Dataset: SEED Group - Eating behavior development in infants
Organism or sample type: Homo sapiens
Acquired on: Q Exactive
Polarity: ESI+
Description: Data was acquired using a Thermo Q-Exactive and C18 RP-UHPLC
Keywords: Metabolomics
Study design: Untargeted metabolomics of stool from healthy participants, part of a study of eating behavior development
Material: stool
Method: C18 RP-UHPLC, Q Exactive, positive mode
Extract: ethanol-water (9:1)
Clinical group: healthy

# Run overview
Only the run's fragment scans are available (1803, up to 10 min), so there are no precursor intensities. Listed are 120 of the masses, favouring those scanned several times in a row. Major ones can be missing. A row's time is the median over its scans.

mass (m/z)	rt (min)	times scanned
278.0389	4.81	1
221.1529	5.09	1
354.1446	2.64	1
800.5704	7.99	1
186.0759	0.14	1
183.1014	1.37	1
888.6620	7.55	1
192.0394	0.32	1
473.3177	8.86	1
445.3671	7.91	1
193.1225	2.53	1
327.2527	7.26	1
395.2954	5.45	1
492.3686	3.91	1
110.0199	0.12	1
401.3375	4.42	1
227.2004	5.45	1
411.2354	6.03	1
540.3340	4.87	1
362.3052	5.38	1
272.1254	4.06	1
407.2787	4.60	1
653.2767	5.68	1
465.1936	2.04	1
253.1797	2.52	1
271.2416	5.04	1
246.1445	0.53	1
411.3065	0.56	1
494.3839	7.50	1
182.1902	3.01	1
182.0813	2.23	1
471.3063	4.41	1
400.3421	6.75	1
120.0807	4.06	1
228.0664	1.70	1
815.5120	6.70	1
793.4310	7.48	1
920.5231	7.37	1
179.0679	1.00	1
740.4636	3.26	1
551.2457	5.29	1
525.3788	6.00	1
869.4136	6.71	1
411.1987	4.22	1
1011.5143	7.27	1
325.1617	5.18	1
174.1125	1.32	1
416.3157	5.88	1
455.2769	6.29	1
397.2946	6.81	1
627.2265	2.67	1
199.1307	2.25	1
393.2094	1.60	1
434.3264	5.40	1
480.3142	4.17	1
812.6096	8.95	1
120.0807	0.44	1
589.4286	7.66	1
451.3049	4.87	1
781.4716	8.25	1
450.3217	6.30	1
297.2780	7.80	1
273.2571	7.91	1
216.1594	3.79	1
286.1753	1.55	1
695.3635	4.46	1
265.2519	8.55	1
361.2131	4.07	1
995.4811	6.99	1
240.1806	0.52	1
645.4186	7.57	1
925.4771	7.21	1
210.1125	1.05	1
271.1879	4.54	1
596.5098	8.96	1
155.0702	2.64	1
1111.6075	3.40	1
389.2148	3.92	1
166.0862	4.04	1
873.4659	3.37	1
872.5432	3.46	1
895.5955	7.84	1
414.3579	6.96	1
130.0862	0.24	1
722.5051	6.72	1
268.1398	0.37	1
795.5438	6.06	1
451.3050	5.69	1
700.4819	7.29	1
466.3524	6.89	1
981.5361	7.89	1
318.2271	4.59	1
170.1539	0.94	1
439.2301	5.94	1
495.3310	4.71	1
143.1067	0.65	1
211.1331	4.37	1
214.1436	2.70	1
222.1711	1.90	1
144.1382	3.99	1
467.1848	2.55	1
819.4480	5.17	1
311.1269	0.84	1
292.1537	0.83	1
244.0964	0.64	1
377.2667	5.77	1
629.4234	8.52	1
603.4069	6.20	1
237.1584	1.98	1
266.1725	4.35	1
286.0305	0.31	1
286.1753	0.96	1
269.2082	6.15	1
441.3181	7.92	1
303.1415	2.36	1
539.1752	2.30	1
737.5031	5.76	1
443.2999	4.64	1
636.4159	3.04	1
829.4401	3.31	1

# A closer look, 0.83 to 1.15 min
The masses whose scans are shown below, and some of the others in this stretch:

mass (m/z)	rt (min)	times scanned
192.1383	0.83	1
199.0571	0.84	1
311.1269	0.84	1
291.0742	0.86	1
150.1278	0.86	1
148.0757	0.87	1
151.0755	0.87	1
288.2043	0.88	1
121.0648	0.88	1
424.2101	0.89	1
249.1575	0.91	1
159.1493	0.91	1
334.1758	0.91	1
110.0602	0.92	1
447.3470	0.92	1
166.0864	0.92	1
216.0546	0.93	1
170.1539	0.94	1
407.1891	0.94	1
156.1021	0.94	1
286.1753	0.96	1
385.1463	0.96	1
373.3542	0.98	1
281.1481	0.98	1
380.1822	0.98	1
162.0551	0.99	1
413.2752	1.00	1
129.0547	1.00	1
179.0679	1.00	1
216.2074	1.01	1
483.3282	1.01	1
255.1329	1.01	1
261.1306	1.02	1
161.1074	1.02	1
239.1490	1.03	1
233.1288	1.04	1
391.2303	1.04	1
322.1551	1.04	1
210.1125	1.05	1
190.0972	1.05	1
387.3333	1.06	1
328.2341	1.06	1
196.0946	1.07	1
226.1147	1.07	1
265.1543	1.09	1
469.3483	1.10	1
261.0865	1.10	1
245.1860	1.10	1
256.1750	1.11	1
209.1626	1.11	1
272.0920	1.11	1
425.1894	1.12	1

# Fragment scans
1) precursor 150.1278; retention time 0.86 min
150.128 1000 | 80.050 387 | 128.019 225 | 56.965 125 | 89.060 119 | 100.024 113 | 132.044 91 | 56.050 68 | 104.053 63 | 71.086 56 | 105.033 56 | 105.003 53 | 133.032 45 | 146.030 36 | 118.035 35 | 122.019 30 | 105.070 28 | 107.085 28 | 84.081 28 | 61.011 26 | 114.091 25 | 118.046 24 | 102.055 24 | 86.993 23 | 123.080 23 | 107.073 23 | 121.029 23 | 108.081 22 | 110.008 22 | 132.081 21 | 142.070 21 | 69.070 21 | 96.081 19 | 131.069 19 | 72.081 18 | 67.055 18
Best ion formula, uncertain: C10H16N+.

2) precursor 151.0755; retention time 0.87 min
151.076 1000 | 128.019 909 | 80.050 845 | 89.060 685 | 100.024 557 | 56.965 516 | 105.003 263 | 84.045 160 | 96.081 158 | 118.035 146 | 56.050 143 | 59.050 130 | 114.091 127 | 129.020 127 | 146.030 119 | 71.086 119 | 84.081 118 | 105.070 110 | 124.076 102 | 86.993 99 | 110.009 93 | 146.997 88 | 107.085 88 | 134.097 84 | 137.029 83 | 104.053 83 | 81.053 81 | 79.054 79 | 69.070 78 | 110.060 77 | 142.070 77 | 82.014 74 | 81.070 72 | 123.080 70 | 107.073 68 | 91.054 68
Losses from the precursor: CH2O2 to 105.070. By mass alone: 84.045 C4H6NO+, 80.050 C5H6N+, 71.086 C5H11+, 59.050 C3H7O+, 56.050 C3H6N+. Often a marker: 84.045 (glutamate or glutamine fragment); isomers are possible. Formula: undetermined. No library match.

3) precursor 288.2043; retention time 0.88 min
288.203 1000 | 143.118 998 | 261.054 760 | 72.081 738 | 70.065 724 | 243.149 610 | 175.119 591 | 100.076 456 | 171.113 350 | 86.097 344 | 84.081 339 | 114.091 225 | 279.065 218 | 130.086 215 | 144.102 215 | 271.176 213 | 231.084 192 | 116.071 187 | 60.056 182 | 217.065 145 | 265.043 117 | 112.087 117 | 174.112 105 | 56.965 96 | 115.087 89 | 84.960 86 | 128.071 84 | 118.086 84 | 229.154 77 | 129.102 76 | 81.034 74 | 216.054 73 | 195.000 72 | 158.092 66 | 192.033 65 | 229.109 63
C12H26N5O3+; most likely C12H25N5O3 as [M+H]+. No structure assigned.

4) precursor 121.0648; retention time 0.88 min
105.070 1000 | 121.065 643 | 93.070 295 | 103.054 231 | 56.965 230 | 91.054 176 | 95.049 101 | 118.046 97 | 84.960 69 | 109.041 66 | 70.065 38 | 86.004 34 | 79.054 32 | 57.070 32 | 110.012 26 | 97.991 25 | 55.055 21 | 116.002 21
Losses from the precursor: H2O to 103.054, CO to 93.070, CH2O to 91.054. Ion formula C8H9O+; adduct and structure open.

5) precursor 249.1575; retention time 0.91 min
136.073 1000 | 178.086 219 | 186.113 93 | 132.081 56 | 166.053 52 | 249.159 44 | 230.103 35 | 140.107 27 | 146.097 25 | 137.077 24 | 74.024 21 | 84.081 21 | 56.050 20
Best ion formula, uncertain: C12H22N2NaO2+. This ion alone may not settle the call.

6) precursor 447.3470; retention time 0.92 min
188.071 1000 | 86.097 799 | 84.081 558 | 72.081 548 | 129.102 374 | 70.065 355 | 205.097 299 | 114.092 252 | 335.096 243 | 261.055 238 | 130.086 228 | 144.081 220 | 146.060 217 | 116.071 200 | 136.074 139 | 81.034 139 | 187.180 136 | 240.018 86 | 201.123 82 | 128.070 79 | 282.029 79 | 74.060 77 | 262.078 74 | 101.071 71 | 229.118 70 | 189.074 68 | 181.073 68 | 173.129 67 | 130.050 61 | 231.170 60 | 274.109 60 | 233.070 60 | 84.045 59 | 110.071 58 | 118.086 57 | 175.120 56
By mass alone: 114.092 C6H12NO+, 86.097 C5H12N+, 84.081 C5H10N+, 72.081 C4H10N+, 70.065 C4H8N+. Often a marker: 86.097 (leucine or isoleucine immonium), 84.081 (lysine or pipecolate immonium), 70.065 (proline immonium); isomers are possible. Formula: undetermined. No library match.

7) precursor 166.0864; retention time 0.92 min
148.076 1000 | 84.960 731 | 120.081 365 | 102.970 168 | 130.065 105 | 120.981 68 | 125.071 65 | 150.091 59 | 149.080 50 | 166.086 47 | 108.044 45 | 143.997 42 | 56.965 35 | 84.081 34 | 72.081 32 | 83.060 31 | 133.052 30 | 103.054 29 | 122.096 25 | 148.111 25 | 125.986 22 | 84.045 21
Losses from the precursor: H2O to 148.076, 2 H2O to 130.065, CH2O2 to 120.081. Best ion formula, uncertain: C9H12NO2+.

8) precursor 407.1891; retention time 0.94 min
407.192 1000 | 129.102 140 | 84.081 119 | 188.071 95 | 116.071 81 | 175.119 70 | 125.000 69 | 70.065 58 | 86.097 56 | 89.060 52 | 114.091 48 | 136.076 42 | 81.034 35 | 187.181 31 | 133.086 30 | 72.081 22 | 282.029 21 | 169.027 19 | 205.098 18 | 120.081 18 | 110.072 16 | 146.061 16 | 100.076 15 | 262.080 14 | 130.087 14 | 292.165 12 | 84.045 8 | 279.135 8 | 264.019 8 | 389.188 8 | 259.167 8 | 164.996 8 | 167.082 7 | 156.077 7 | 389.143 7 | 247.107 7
Best ion formula, uncertain: C17H28N4NaO6+. This ion alone may not settle the call.

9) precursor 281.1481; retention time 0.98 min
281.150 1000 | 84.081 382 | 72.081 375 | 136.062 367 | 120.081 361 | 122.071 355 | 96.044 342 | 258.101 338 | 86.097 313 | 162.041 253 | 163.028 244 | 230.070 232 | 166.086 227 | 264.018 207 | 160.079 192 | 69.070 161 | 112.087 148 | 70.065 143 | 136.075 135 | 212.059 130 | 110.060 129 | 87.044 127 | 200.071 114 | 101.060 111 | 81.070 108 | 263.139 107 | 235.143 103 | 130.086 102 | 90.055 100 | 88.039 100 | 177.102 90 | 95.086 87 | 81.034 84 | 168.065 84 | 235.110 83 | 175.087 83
Losses from the precursor: CH2O2 to 235.143. C14H21N2O4+; most likely C14H20N2O4 as [M+H]+. No structure assigned. A better scan would help confirm this.
Structure candidates for C14H20N2O4 [M+H]+, most likely first:
NC(CCCCNC(=O)Cc1ccccc1O)C(=O)O (in silico): 0.12
not listed: 0.88

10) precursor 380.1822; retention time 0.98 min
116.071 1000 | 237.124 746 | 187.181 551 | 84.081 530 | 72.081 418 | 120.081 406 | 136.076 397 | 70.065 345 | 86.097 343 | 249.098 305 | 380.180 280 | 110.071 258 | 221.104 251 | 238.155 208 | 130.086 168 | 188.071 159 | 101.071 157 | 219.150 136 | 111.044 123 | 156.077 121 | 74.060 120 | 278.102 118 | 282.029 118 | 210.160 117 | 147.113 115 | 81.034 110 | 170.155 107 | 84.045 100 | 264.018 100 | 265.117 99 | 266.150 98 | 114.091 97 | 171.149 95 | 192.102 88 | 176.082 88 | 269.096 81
Best ion formula, uncertain: C18H26N3O6+. Class: Carboxylic acids and derivatives.
Structure candidates for C18H25N3O6 [M+H]+, most likely first:
Thr-Tyr-Pro, CC(O)C(N)C(=O)NC(Cc1ccc(O)cc1)C(=O)N1CCCC1C(=O)O: 0.22
Tyr-Thr-Pro, CC(O)C(NC(=O)C(N)Cc1ccc(O)cc1)C(=O)N1CCCC1C(=O)O: 0.09
not listed: 0.69

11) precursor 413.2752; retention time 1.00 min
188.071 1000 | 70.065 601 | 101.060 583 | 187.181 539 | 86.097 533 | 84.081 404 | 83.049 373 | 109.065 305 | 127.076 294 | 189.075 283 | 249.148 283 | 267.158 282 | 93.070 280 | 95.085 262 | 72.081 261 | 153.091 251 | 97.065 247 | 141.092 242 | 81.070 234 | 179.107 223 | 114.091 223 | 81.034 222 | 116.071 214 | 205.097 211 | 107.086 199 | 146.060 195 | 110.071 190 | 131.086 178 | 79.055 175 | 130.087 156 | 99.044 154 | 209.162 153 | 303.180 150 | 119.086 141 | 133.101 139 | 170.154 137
By mass alone: 127.076 C7H11O2+, 93.070 C7H9+, 86.097 C5H12N+, 84.081 C5H10N+, 70.065 C4H8N+. Often a marker: 86.097 (leucine or isoleucine immonium), 84.081 (lysine or pipecolate immonium), 70.065 (proline immonium); isomers are possible. Formula: undetermined. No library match.

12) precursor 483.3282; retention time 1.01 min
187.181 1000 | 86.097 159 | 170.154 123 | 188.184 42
By mass alone: 86.097 C5H12N+. Often a marker: 86.097 (leucine or isoleucine immonium); isomers are possible. Formula: undetermined. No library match.

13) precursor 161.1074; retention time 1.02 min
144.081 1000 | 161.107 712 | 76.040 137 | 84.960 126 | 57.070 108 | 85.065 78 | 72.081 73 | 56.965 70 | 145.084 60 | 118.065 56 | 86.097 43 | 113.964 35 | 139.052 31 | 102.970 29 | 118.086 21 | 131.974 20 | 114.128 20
Losses from the precursor: NH3 to 144.081. C10H13N2+; most likely C10H12N2 as [M+H]+. No structure assigned.
Structure candidates for C10H12N2 [M+H]+, most likely first:
Tryptamine, NCCc1c[nH]c2ccccc12: 0.18
Anatabine, C1=CCC(c2cccnc2)NC1: 0.11
not listed: 0.71

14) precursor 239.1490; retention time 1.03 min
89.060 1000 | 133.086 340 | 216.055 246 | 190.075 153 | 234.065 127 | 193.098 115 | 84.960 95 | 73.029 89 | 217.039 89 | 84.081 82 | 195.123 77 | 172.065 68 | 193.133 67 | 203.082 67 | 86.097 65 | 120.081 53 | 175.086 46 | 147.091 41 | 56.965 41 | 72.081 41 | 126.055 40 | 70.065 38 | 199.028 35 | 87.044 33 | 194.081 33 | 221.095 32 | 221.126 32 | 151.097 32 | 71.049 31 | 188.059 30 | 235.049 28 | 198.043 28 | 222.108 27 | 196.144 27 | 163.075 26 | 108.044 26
Tentatively pentaethylene glycol, OCCOCCOCCOCCOCCO or a related isomer (C10H22O6, [M+H]+).
Structure candidates for C10H22O6 [M+H]+, most likely first:
pentaethylene glycol, OCCOCCOCCOCCOCCO: 0.45
not listed: 0.55

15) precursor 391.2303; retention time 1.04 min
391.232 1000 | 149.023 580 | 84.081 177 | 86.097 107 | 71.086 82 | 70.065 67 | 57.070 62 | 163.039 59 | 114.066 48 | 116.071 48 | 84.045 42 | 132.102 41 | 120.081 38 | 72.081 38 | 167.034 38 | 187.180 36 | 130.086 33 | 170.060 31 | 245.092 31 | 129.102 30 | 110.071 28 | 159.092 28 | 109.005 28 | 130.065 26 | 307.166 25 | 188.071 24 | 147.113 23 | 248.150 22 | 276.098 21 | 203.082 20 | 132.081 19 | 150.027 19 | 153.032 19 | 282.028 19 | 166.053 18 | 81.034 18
By mass alone: 86.097 C5H12N+, 84.081 C5H10N+, 71.086 C5H11+, 70.065 C4H8N+, 57.070 C4H9+. Often a marker: 86.097 (leucine or isoleucine immonium), 84.081 (lysine or pipecolate immonium); isomers are possible. Formula: undetermined. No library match.

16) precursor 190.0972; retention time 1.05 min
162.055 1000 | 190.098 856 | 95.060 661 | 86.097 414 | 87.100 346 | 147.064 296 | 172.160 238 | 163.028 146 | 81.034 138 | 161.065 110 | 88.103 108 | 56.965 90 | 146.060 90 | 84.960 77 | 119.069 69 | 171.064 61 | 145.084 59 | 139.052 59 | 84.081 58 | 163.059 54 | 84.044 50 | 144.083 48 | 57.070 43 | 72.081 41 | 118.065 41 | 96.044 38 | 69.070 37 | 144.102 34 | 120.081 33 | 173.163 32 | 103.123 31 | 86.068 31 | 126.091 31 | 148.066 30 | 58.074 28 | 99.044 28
Best ion formula, uncertain: C10H12N3O+.

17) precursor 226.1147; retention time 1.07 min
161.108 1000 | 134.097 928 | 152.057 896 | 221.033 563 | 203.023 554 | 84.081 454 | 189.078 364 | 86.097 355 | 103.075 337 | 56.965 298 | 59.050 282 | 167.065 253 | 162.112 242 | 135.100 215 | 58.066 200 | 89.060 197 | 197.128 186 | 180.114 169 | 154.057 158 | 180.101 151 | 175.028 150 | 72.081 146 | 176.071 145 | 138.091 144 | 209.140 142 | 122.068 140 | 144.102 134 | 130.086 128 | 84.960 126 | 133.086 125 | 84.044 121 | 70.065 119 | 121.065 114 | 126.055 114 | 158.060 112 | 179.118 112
By mass alone: 130.086 C6H12NO2+, 89.060 C4H9O2+, 86.097 C5H12N+, 84.081 C5H10N+, 72.081 C4H10N+. Often a marker: 89.060 (polyethylene glycol unit), 86.097 (leucine or isoleucine immonium), 84.081 (lysine or pipecolate immonium); isomers are possible. Formula: undetermined. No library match.

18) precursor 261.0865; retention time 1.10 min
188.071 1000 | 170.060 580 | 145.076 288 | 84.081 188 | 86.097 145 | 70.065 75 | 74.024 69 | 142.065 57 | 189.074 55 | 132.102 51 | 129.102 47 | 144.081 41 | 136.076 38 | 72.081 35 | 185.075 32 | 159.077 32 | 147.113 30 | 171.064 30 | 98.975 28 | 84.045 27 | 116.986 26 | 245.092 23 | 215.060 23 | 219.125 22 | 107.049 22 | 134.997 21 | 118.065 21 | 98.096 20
C13H13N2O4+; most likely C13H12N2O4 as [M+H]+. No structure assigned.
Structure candidates for C13H12N2O4 [M+H]+, most likely first:
O=C(O)C1Cc2c([nH]c3ccccc23)C(C(=O)O)N1: 0.20
O=CC(=O)NC(Cc1c[nH]c2ccccc12)C(=O)O (in silico): 0.13
not listed: 0.67

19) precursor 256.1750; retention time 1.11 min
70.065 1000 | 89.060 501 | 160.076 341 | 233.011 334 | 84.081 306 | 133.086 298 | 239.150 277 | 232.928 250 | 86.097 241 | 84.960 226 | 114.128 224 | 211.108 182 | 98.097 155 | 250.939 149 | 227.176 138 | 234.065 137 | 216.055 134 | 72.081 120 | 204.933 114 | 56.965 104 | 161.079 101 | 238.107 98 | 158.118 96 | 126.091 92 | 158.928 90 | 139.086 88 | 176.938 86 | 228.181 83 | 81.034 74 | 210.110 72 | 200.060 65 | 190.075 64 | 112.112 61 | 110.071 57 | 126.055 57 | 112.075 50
Comes out with scan 14, and together they fit one molecule, C10H22O6, as [M+H]+ there and [M+NH4]+ here. So this ion is probably C10H26NO6+.

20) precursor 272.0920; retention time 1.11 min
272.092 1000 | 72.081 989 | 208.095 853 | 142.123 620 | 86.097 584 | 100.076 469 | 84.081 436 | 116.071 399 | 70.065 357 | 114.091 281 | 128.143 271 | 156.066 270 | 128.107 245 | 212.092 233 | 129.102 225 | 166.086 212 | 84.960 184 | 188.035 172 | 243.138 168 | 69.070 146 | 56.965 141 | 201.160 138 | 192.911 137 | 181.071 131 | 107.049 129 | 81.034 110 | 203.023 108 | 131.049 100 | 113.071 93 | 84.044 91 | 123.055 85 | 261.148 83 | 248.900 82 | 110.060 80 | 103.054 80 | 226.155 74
By mass alone: 116.071 C5H10NO2+, 86.097 C5H12N+, 84.081 C5H10N+, 72.081 C4H10N+, 70.065 C4H8N+. Often a marker: 86.097 (leucine or isoleucine immonium), 84.081 (lysine or pipecolate immonium), 70.065 (proline immonium); isomers are possible. Formula: undetermined. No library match.

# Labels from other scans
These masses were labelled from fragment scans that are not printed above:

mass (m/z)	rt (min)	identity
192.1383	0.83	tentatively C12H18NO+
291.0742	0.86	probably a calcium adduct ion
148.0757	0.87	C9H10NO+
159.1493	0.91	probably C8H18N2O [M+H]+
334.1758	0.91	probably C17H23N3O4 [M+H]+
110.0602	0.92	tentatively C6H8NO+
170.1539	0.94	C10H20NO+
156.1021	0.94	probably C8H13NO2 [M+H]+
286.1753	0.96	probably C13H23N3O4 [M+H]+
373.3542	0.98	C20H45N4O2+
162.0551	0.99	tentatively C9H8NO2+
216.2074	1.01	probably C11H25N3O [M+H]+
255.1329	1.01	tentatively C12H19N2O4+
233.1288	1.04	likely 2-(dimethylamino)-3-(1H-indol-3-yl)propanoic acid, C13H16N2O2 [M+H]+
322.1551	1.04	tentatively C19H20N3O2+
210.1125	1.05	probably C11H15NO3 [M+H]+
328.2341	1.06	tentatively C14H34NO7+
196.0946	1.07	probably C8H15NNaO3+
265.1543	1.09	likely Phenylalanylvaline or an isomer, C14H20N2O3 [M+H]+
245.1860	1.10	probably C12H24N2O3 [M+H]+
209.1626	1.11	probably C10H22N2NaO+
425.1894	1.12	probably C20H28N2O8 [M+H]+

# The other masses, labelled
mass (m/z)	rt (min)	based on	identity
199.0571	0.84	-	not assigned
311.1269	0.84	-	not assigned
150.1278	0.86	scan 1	tentatively C10H16N+
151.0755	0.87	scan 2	not assigned
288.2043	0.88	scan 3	probably C12H25N5O3 [M+H]+
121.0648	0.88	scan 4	probably C8H9O+
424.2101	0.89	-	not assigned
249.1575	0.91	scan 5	tentatively C12H22N2NaO2+
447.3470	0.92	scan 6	not assigned
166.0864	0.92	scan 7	tentatively C9H12NO2+
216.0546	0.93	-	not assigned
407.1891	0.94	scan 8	tentatively C17H28N4NaO6+
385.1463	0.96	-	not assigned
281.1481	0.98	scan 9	probably C14H20N2O4 [M+H]+
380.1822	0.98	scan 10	tentatively C18H26N3O6+
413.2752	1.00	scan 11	not assigned
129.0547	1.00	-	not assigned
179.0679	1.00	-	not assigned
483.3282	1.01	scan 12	not assigned
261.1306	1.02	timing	probably [M+Na]+ of the molecule that gives 239.1490 (tentatively pentaethylene glycol or an isomer), usually a lab contaminant
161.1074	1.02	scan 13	probably C10H12N2 [M+H]+
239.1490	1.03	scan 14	tentatively pentaethylene glycol or an isomer, C10H22O6 [M+H]+, usually a lab contaminant
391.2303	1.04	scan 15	not assigned
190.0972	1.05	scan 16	tentatively C10H12N3O+
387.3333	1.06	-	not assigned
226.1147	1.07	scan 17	not assigned
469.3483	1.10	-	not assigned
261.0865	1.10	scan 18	probably C13H12N2O4 [M+H]+
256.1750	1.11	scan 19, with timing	probably [M+NH4]+ of the molecule that gives 239.1490 (tentatively pentaethylene glycol or an isomer), usually a lab contaminant
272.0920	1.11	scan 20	not assigned

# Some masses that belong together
- At 1.03 min, 3 masses probably come from one molecule, tentatively pentaethylene glycol or an isomer (C10H22O6), usually a lab contaminant: 239.1490 [M+H]+, 261.1306 [M+Na]+ and 256.1750 [M+NH4]+.